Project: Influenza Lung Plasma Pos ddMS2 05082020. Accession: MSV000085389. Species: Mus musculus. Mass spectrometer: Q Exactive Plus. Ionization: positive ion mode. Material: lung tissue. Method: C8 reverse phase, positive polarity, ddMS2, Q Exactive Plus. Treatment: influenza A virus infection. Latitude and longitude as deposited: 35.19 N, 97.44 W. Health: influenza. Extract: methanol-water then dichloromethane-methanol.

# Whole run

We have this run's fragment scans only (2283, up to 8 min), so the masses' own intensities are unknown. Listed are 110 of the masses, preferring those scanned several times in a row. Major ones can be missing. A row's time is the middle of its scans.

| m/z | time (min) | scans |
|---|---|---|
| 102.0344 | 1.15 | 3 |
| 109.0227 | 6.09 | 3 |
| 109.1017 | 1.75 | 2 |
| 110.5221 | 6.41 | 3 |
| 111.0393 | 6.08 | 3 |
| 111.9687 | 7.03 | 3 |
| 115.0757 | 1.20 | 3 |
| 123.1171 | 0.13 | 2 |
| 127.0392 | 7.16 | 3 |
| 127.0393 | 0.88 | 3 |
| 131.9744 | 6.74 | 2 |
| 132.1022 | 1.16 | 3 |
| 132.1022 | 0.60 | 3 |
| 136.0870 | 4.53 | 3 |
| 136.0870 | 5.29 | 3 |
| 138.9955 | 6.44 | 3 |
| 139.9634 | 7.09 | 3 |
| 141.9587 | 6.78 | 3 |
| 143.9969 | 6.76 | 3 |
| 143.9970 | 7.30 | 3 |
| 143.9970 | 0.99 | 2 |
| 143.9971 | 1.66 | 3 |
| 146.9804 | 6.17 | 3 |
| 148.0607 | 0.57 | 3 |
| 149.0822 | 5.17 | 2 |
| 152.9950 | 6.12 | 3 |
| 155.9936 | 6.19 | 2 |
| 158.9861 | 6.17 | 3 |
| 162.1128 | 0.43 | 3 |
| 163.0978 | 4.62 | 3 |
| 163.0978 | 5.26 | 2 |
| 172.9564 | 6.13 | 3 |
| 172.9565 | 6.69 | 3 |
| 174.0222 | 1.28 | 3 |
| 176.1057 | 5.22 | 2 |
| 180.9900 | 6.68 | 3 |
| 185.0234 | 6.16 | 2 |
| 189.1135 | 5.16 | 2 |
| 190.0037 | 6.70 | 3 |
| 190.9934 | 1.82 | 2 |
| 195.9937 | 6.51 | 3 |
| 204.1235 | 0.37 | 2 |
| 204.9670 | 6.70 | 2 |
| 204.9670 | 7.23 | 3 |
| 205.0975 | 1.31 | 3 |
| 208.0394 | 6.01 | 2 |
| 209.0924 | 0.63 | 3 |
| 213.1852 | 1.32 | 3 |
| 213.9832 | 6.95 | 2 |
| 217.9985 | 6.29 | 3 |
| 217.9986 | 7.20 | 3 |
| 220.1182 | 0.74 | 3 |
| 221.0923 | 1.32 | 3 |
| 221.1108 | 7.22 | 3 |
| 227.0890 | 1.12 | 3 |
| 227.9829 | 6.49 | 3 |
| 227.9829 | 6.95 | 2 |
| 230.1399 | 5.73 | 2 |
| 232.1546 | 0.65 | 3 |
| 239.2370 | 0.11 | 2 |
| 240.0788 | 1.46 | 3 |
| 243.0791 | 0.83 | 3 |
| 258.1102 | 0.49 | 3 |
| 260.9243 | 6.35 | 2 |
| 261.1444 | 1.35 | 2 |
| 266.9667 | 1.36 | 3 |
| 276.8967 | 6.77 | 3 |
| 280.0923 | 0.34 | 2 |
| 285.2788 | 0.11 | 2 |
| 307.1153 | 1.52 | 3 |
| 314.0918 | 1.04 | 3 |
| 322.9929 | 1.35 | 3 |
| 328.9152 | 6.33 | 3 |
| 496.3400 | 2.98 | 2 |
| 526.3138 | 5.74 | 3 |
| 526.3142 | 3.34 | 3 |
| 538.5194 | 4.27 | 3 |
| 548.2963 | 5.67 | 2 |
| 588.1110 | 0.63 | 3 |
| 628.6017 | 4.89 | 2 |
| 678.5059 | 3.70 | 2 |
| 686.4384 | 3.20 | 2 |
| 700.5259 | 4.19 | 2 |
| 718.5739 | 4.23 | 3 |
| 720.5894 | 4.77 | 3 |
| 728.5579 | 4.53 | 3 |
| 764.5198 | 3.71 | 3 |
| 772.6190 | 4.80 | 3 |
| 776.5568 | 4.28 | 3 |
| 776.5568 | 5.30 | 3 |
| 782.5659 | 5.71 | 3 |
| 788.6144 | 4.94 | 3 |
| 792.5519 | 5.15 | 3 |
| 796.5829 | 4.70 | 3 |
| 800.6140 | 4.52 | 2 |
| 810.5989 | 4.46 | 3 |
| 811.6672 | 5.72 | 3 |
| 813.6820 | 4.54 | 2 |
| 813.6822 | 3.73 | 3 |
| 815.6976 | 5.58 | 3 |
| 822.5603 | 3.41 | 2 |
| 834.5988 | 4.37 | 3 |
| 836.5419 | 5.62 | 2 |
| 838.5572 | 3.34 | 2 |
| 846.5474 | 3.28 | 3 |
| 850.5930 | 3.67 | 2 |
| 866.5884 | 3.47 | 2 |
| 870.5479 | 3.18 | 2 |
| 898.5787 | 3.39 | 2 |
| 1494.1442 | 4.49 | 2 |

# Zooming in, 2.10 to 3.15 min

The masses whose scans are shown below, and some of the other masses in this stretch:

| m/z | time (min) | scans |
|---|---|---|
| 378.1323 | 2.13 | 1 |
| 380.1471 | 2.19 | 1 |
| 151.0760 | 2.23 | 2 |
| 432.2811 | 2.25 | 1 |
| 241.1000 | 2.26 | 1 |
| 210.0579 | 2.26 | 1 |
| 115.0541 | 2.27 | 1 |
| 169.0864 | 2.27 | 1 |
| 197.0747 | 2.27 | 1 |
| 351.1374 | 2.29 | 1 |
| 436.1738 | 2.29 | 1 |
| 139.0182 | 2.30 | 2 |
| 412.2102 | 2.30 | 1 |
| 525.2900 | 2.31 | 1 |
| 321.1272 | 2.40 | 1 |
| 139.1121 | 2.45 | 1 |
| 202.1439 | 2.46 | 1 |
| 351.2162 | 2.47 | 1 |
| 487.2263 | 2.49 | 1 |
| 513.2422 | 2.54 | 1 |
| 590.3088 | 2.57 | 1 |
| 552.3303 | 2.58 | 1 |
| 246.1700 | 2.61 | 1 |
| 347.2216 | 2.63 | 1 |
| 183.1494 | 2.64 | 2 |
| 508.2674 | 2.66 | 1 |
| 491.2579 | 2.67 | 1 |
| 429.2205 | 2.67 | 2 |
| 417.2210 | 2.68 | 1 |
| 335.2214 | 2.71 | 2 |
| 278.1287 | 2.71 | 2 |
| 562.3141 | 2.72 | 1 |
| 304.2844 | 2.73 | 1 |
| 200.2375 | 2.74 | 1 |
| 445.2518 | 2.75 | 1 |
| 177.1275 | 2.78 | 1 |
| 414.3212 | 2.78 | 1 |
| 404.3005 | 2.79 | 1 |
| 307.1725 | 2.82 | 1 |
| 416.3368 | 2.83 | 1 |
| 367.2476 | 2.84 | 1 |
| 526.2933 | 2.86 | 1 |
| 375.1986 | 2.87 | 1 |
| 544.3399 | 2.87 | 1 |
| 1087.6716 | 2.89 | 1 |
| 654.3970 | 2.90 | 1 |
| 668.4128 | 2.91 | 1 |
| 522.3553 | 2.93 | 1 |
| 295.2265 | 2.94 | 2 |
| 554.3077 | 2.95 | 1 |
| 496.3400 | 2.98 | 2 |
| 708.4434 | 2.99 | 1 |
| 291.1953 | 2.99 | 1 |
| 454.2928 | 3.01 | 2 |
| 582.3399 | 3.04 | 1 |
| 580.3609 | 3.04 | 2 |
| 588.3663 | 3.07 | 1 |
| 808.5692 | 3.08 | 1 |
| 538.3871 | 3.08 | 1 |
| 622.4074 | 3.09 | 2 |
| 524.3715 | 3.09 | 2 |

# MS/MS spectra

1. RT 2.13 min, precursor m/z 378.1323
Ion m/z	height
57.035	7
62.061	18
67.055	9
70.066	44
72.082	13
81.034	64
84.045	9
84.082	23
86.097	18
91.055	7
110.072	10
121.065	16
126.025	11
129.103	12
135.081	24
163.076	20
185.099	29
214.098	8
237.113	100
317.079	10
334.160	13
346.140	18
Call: Tentative formulas, best first: C14H24N3O7S+ 0.61. If right, neutral C14H23N3O7S, [M+H]+. Under C14H24N3O7S+: fragments: 237.113 C13H17O4+, 214.098 C12H12N3O+, 163.076 C10H11O2+, 135.081 C9H11O+, 129.103 C6H13N2O+, 121.065 C8H9O+, 110.072 C5H8N3+, 91.055 C7H7+, 86.097 C5H12N+, 84.082 C5H10N+, 84.045 C4H6NO+, 81.034 C5H5O+, 72.082 C4H10N+, 70.066 C4H8N+, 67.055 C5H7+, 62.061 C2H8NO+, 57.035 C3H5O+. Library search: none.

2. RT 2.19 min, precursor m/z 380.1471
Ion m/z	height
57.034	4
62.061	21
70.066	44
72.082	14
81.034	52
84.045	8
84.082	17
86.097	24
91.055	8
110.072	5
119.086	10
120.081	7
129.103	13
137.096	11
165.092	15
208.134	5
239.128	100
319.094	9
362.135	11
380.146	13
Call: Tentative composition C20H23NNaO5+. (p = 0.52).
Peak assignments:
57.034 C3H5O+
62.061 C2H8NO+
70.066 C4H8N+
72.082 C4H10N+
81.034 C5H5O+
84.045 C4H6NO+
84.082 C5H10N+
86.097 C5H12N+
91.055 C7H7+
119.086 C9H11+
120.081 C8H10N+
137.096 C9H13O+
165.092 C10H13O2+
208.134 C12H18NO2+
239.128 C13H19O4+
380.146 precursor

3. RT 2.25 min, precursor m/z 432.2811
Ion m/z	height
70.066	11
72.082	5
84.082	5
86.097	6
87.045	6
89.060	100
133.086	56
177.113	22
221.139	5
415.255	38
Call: Likely Nonaethylene glycol, OCCOCCOCCOCCOCCOCCOCCOCCOCCO (C18H38O10, [M+NH4]+). (p = 0.86). Class: Organooxygen compounds.
Peak assignments:
87.045 C4H7O2+
89.060 C4H9O2+ (*CCOCCO)
133.086 C6H13O3+ (*CCOCCOCCO)
177.113 C8H17O4+ (*CCOCCOCCOCCO)
221.139 C10H21O5+ (*CCOCCOCCOCCOCCO)
415.255 C18H39O10+
Possible structures for C18H38O10 [M+NH4]+ (probability):
Nonaethylene glycol, OCCOCCOCCOCCOCCOCCOCCOCCOCCO, p=0.86
none of these, p=0.14

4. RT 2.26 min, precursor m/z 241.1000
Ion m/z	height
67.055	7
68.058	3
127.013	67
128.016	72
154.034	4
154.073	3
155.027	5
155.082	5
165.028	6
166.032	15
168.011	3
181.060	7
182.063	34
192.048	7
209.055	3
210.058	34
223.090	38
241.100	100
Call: Reads as iron adduct ion (FeC10H21N2O+). (p = 0.90)

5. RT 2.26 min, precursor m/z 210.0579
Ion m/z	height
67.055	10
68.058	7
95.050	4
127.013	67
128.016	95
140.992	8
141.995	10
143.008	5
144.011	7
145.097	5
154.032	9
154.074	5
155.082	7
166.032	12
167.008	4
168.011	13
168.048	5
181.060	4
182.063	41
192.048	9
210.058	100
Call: Reads as iron adduct ion (FeC9H16NO+). (p = 0.92)

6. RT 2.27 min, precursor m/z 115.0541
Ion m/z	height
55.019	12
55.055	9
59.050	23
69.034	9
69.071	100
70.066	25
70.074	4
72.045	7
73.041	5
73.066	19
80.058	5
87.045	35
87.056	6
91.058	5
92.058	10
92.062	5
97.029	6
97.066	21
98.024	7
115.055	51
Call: No formula scored well. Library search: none.

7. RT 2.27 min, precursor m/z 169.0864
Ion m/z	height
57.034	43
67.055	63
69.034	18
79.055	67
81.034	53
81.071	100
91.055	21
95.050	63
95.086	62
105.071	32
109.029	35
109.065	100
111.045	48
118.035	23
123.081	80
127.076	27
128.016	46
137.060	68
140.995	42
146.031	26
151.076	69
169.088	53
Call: Ion formula C9H13O3+; adduct and structure open. (p = 1.00).
Peak assignments:
57.034 C3H5O+
67.055 C5H7+
69.034 C4H5O+
79.055 C6H7+
81.034 C5H5O+
81.071 C6H9+
91.055 C7H7+
95.050 C6H7O+
95.086 C7H11+
105.071 C8H9+
109.029 C6H5O2+
109.065 C7H9O+
111.045 C6H7O2+
123.081 C8H11O+
127.076 C7H11O2+
137.060 C8H9O2+
151.076 C9H11O2+
169.088 precursor
Possible structures for C9H12O3 [M+H]+ (probability):
3-methyl-2-(3-oxobutyl)-2H-furan-5-one, CC(=O)CCC1OC(=O)C=C1C, p=0.09
Epoxyoxophorone, CC1(C)CC(=O)C2OC2(C)C1=O, p=0.04
2-(3-oxobutyl)cyclopentane-1,3-dione, CC(=O)CCC1C(=O)CCC1=O, p=0.03
CC(=O)CCC1=C(C)COC1=O (in silico), p=0.03
none of these, p=0.81

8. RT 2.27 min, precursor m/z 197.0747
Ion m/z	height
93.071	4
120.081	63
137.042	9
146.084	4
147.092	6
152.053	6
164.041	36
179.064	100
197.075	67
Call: Neutral losses: H2O to 179.064. Tentative formulas, best first: C9H13N2OS+ 0.82. If right, neutral C9H12N2OS, [M+H]+. Under C9H13N2OS+: assigned product ions: 179.064 C9H11N2S+, 152.053 C8H10NS+, 147.092 C9H11N2+, 137.042 C8H9S+, 120.081 C8H10N+, 93.071 C7H9+. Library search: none.

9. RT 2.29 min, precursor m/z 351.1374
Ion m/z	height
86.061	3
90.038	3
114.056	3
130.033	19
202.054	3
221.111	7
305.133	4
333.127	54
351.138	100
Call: Tentative formulas, best first: C17H23N2O4S+ 0.86. If right, neutral C17H22N2O4S, [M+H]+. Under C17H23N2O4S+: fragments: 333.127 C17H21N2O3S+, 305.133 C16H21N2O2S+, 221.111 C12H17N2S+, 130.033 C5H8NOS+, 114.056 C5H8NO2+, 90.038 C3H8NS+, 86.061 C4H8NO+. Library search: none.

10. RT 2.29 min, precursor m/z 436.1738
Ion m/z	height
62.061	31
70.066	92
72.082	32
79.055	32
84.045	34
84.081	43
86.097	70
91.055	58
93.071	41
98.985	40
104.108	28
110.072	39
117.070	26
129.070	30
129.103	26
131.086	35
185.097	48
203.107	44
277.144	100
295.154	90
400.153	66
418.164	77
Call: Tentative composition C17H30N3O8S+. A better scan would help confirm this. (p = 0.80).
Peak assignments:
62.061 C2H8NO+
70.066 C4H8N+
72.082 C4H10N+
79.055 C6H7+
84.045 C4H6NO+
84.081 C5H10N+
86.097 C5H12N+
91.055 C7H7+
93.071 C7H9+
104.108 C5H14NO+
110.072 C5H8N3+
117.070 C9H9+
129.070 C10H9+
129.103 C6H13N2O+
131.086 C10H11+
185.097 C13H13O+
203.107 C13H15O2+
295.154 C14H21N3O4+•

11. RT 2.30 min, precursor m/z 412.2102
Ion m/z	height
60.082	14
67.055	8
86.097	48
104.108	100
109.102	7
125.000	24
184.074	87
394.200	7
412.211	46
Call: Tentatively the lipid LPC 9:1;O (C17H34NO8P, [M+H]+). (p = 0.76).
Peak assignments:
60.082 C3H10N+
67.055 C5H7+
86.097 C5H12N+
104.108 C5H14NO+
109.102 C8H13+
125.000 C2H6O4P+
184.074 C5H15NO4P+
394.200 C17H33NO7P+
412.211 precursor

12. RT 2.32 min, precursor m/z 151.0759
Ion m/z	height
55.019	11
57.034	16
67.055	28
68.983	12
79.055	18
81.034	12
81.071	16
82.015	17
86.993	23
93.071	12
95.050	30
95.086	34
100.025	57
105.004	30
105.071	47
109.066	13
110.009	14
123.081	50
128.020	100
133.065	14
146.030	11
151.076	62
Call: Ion formula C9H11O2+; adduct and structure open. (p = 1.00).
Peak assignments:
55.019 C3H3O+
57.034 C3H5O+
67.055 C5H7+
79.055 C6H7+
81.034 C5H5O+
81.071 C6H9+
93.071 C7H9+
95.050 C6H7O+
95.086 C7H11+
105.071 C8H9+
109.066 C7H9O+
123.081 C8H11O+
133.065 C9H9O+
151.076 precursor

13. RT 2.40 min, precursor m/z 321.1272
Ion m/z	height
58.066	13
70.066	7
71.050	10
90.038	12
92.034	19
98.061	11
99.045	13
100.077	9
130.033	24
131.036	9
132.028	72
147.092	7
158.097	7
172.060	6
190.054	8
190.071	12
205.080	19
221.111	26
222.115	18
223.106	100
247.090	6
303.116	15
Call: Small ions: 158.097 C11H12N+, 147.092 C9H11N2+, 100.077 C5H10NO+, 99.045 C5H7O2+, 98.061 C5H8NO+, 71.050 C4H7O+, 70.066 C4H8N+, 58.066 C3H8N+. No formula scored well. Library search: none.

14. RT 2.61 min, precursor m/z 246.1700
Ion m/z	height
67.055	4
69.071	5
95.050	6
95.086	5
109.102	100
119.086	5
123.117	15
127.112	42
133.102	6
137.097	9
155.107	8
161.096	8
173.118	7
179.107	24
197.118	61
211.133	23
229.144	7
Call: Ion formula C12H24NO4+; adduct and structure open. (p = 1.00). Class: Keto acids and derivatives.
Peak assignments:
67.055 C5H7+
69.071 C5H9+
95.050 C6H7O+
95.086 C7H11+
109.102 C8H13+
119.086 C9H11+
123.117 C9H15+
127.112 C8H15O+
133.102 C10H13+
137.097 C9H13O+
155.107 C9H15O2+
161.096 C11H13O+
173.118 C9H17O3+
179.107 C11H15O2+
197.118 C11H17O3+
211.133 C12H19O3+
229.144 C12H21O4+

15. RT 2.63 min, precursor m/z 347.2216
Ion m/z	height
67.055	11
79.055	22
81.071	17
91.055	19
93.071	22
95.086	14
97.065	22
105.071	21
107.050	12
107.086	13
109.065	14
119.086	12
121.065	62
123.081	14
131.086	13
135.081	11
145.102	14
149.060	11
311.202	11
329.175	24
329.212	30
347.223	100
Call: Ion formula C21H31O4+; adduct and structure open. (p = 1.00).
Peak assignments:
67.055 C5H7+
79.055 C6H7+
81.071 C6H9+
91.055 C7H7+
93.071 C7H9+
95.086 C7H11+
97.065 C6H9O+
105.071 C8H9+
107.050 C7H7O+
107.086 C8H11+
109.065 C7H9O+
119.086 C9H11+
121.065 C8H9O+
123.081 C8H11O+
131.086 C10H11+
135.081 C9H11O+
145.102 C11H13+
149.060 C9H9O2+
311.202 C21H27O2+
329.212 C21H29O3+
347.223 precursor

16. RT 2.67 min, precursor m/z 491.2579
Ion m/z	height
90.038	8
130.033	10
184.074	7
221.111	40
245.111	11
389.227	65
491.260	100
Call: Tentative formulas, best first: C26H39N2O5S+ 0.74. Under C26H39N2O5S+: fragments: 389.227 C22H33N2O2S+, 245.111 C14H17N2S+, 221.111 C12H17N2S+, 130.033 C5H8NOS+, 90.038 C3H8NS+. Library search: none.

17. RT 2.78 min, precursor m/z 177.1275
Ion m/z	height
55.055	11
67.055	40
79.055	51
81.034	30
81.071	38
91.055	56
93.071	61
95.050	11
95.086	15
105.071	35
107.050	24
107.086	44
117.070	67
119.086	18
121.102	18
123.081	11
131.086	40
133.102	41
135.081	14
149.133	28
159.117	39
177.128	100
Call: Ion formula C12H17O+; adduct and structure open. (p = 1.00).
Peak assignments:
55.055 C4H7+
67.055 C5H7+
79.055 C6H7+
81.034 C5H5O+
81.071 C6H9+
91.055 C7H7+
93.071 C7H9+
95.050 C6H7O+
95.086 C7H11+
105.071 C8H9+
107.050 C7H7O+
107.086 C8H11+
117.070 C9H9+
119.086 C9H11+
121.102 C9H13+
123.081 C8H11O+
131.086 C10H11+
133.102 C10H13+
135.081 C9H11O+
149.133 C11H17+
159.117 C12H15+
177.128 precursor

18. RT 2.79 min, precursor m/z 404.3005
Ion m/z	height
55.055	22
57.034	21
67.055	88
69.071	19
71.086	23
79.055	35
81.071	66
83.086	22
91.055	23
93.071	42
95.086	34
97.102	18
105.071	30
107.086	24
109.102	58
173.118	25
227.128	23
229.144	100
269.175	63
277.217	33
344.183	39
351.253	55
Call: C21H42NO6+; most likely C21H38O6 as [M+NH4]+. No structure assigned. (p = 0.97).
Peak assignments:
55.055 C4H7+
57.034 C3H5O+
67.055 C5H7+
69.071 C5H9+
71.086 C5H11+
79.055 C6H7+
81.071 C6H9+
83.086 C6H11+
91.055 C7H7+
93.071 C7H9+
95.086 C7H11+
97.102 C7H13+
105.071 C8H9+
107.086 C8H11+
109.102 C8H13+
173.118 C9H17O3+
229.144 C12H21O4+
277.217 C18H29O2+

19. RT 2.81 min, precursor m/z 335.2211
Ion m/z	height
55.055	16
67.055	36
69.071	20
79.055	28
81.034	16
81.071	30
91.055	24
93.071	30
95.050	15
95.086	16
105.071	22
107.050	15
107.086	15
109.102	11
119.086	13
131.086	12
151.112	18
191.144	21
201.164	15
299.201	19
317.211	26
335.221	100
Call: Tentative: 14-deoxyandrographolide (C20H30O4, [M+H]+), C=C1CCC2C(C)(CO)C(O)CCC2(C)C1CCC1=CCOC1=O, or a close isomer. Compound class: Lipids and lipid-like molecules > Prenol lipids.
Peak assignments:
55.055 C4H7+
67.055 C5H7+
69.071 C5H9+
79.055 C6H7+
81.071 C6H9+
91.055 C7H7+
93.071 C7H9+
95.050 C6H7O+
95.086 C7H11+
105.071 C8H9+
107.050 C7H7O+
107.086 C8H11+
109.102 C8H13+
119.086 C9H11+
131.086 C10H11+
335.221 precursor

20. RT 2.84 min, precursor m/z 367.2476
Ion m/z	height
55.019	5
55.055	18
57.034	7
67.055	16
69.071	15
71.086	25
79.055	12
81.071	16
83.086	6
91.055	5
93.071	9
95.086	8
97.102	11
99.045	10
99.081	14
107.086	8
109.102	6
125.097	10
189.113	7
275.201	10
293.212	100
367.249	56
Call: Ion formula C21H35O5+; adduct and structure open. (p = 0.96).
Peak assignments:
55.019 C3H3O+
55.055 C4H7+
57.034 C3H5O+
67.055 C5H7+
69.071 C5H9+
71.086 C5H11+
79.055 C6H7+
81.071 C6H9+
83.086 C6H11+
91.055 C7H7+
93.071 C7H9+
95.086 C7H11+
97.102 C7H13+
99.045 C5H7O2+
99.081 C6H11O+
107.086 C8H11+
109.102 C8H13+
125.097 C8H13O+
189.113 C9H17O4+
275.201 C18H27O2+
293.212 C18H29O3+
367.249 precursor

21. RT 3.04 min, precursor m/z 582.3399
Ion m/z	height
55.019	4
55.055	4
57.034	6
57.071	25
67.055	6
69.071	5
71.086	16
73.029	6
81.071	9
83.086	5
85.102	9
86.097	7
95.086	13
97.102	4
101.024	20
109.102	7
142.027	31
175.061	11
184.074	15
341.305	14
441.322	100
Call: Ion formula C27H53NO10P+; adduct and structure open. (p = 0.99). Class: Glycerophospholipids.
Peak assignments:
55.019 C3H3O+
55.055 C4H7+
57.034 C3H5O+
57.071 C4H9+
67.055 C5H7+
69.071 C5H9+
71.086 C5H11+
73.029 C3H5O2+
81.071 C6H9+
83.086 C6H11+
85.102 C6H13+
86.097 C5H12N+
95.086 C7H11+
97.102 C7H13+
101.024 C4H5O3+
109.102 C8H13+
142.027 C2H9NO4P+
175.061 C7H11O5+
184.074 C5H15NO4P+
441.322 C25H45O6+

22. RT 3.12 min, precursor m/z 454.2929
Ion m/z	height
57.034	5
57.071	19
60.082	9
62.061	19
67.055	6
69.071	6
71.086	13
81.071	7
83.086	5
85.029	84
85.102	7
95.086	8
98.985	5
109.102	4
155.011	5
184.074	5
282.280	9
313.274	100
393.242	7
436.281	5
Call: Ion formula C21H45NO7P+; adduct and structure open. (p = 1.00). Class: Glycerophospholipids.
Peak assignments:
57.034 C3H5O+
57.071 C4H9+
60.082 C3H10N+
62.061 C2H8NO+
67.055 C5H7+
69.071 C5H9+
71.086 C5H11+
81.071 C6H9+
83.086 C6H11+
85.029 C4H5O2+
85.102 C6H13+
95.086 C7H11+
98.985 H4O4P+
109.102 C8H13+
155.011 C3H8O5P+
184.074 C5H15NO4P+
282.280 C18H36NO+
313.274 C19H37O3+
393.242 C19H38O6P+

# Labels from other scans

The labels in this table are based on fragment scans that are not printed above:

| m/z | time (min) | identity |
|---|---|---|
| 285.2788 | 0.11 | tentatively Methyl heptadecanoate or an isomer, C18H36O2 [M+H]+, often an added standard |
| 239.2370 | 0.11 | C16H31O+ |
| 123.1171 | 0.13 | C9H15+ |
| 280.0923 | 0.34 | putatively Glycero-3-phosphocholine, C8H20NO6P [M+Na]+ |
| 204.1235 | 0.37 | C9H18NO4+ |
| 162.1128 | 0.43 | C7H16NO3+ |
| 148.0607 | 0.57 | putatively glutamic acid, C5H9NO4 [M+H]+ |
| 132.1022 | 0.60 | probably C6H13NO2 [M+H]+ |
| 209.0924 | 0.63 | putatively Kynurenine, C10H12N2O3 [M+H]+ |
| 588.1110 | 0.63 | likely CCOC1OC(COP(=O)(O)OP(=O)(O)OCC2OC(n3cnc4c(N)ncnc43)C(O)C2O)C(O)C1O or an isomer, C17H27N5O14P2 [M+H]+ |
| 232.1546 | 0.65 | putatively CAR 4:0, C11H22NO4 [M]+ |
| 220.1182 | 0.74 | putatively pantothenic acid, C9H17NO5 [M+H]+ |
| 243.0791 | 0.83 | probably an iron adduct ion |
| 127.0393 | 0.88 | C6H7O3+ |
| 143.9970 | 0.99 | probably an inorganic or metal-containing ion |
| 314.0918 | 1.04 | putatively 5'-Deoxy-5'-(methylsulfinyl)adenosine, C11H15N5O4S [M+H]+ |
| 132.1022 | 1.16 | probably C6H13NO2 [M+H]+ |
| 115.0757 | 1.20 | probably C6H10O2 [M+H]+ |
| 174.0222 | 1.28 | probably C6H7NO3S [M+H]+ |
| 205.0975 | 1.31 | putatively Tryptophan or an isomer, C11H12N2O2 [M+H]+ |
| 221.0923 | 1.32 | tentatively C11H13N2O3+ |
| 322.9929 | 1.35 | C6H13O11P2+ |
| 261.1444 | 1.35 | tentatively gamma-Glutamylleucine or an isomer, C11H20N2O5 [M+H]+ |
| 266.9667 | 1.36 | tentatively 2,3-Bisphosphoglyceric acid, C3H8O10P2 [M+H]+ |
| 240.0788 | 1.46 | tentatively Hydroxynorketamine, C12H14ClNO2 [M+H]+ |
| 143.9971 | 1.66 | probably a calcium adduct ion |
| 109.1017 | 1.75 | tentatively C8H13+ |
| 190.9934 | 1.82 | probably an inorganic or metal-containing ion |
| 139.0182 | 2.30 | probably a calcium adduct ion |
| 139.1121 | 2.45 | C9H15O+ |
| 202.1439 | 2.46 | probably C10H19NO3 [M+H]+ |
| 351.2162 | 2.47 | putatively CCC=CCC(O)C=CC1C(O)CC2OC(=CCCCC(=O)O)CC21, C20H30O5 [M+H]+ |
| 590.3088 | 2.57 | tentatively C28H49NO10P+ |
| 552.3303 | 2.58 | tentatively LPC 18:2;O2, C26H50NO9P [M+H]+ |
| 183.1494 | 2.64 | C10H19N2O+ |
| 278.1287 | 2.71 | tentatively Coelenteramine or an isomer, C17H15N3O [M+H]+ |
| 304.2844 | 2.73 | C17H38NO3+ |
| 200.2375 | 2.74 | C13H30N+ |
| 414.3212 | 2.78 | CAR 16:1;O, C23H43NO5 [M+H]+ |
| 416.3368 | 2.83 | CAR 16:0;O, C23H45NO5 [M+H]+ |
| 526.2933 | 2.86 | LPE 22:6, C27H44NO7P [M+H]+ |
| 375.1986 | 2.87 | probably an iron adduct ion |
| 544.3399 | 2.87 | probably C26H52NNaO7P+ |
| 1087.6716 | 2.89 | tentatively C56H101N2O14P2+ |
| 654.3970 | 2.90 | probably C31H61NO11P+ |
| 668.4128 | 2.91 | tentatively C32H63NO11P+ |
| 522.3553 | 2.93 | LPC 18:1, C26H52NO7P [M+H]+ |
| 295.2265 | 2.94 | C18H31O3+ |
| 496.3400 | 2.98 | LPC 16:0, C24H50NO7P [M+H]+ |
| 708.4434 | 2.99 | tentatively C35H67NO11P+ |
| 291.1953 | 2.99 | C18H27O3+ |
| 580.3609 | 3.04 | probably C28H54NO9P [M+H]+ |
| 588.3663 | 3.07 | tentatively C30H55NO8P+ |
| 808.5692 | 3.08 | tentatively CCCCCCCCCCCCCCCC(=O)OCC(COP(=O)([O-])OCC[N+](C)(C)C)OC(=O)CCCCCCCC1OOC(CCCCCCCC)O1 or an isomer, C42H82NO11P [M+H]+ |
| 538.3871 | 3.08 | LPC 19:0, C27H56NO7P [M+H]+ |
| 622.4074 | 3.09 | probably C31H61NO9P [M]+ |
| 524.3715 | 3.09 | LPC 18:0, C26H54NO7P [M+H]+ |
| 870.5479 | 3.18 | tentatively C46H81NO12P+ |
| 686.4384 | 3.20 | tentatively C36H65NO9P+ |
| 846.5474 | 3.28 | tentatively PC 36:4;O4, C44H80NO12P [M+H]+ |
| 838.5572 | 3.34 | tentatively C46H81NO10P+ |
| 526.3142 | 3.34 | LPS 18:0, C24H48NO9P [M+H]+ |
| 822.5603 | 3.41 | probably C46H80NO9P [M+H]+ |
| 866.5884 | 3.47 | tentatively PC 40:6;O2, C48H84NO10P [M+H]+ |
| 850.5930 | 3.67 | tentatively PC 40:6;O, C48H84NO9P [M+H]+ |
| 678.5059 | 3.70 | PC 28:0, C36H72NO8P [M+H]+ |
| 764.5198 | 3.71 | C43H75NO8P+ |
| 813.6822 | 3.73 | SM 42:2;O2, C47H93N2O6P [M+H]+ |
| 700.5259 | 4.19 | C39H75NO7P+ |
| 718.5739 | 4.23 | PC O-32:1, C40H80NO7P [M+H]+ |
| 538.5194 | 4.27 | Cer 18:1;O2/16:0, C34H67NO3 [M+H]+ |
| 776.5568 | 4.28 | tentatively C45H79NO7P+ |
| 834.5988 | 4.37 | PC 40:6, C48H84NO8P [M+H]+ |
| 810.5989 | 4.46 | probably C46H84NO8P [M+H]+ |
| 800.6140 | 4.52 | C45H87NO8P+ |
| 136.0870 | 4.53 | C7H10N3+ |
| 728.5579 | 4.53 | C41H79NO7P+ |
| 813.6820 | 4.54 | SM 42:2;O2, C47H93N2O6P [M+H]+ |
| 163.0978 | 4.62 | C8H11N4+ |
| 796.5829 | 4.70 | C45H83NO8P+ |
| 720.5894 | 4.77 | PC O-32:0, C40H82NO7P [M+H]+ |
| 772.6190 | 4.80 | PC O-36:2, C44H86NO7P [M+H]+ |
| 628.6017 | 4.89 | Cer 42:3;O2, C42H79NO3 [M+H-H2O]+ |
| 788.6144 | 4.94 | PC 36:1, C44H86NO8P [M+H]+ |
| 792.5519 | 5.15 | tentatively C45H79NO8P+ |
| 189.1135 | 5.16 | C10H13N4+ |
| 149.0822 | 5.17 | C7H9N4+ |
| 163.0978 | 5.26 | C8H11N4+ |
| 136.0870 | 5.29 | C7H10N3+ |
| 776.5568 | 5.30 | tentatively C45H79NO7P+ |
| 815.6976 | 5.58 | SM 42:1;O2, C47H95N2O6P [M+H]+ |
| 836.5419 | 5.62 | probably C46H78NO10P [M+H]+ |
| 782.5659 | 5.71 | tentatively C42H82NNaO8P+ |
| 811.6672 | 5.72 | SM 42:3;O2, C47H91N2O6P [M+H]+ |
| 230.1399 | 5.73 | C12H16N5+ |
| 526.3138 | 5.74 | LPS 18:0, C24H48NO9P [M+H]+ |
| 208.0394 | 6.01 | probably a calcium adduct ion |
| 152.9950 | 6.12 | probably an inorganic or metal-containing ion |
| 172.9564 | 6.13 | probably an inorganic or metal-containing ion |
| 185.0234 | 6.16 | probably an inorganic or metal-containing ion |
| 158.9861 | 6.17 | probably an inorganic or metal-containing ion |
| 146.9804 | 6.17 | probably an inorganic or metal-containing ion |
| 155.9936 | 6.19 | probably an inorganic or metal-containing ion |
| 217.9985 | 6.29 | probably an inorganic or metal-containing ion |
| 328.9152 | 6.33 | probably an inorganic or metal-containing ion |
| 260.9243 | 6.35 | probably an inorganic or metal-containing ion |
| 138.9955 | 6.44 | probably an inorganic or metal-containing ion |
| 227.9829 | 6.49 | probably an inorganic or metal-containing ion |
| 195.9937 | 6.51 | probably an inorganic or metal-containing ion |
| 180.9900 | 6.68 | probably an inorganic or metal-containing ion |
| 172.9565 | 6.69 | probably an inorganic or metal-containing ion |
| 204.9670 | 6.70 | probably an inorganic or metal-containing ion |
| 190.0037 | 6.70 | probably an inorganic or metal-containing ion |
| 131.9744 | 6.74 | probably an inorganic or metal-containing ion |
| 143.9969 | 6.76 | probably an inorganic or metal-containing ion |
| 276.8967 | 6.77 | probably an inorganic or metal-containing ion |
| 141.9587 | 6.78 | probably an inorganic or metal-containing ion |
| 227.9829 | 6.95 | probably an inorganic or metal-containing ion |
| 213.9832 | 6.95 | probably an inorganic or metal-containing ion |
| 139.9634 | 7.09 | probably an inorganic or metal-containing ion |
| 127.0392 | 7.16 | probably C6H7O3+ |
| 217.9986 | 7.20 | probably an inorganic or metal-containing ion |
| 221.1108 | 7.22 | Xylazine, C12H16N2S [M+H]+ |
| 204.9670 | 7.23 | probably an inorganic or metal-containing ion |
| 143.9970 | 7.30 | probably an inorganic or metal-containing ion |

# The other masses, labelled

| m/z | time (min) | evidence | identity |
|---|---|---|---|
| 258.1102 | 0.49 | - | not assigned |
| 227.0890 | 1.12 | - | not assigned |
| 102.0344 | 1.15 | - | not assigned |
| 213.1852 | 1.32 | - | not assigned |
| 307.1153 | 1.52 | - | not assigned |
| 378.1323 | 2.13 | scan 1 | not assigned |
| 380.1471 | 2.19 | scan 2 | tentatively C20H23NNaO5+ |
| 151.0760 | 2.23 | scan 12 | C9H11O2+ |
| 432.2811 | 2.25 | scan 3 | likely Nonaethylene glycol, C18H38O10 [M+NH4]+, usually a lab contaminant |
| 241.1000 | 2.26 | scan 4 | probably an iron adduct ion |
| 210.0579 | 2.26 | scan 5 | probably an iron adduct ion |
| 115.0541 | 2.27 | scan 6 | not assigned |
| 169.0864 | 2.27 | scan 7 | C9H13O3+ |
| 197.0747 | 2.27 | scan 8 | not assigned |
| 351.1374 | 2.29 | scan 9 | not assigned |
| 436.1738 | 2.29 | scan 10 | tentatively C17H30N3O8S+ |
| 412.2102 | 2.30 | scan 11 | tentatively LPC 9:1;O, C17H34NO8P [M+H]+ |
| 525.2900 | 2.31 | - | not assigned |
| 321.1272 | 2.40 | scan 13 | not assigned |
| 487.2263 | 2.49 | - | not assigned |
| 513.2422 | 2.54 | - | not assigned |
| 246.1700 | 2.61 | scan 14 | C12H24NO4+ |
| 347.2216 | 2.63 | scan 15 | C21H31O4+ |
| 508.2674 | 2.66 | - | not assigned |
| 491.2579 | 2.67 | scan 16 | not assigned |
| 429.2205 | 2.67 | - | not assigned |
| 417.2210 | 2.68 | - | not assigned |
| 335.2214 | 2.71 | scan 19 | tentatively 14-deoxyandrographolide or an isomer, C20H30O4 [M+H]+ |
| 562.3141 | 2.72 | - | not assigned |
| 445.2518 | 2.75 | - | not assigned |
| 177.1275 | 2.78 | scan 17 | C12H17O+ |
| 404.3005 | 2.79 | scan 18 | probably C21H38O6 [M+NH4]+ |
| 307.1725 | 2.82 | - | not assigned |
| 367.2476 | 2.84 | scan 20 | C21H35O5+ |
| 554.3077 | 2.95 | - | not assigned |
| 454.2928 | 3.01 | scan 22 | C21H45NO7P+ |
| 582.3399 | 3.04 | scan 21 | C27H53NO10P+ |
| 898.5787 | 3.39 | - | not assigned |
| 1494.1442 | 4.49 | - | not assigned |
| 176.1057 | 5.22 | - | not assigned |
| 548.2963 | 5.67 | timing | probably [M+Na]+ of the molecule that gives 526.3138 (LPS 18:0) |
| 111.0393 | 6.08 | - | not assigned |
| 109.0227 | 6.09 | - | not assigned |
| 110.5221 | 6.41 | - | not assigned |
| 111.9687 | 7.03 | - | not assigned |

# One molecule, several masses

- At 5.74 min, 2 masses probably come from one molecule, LPS 18:0 (C24H48NO9P): 526.3138 [M+H]+ and 548.2963 [M+Na]+.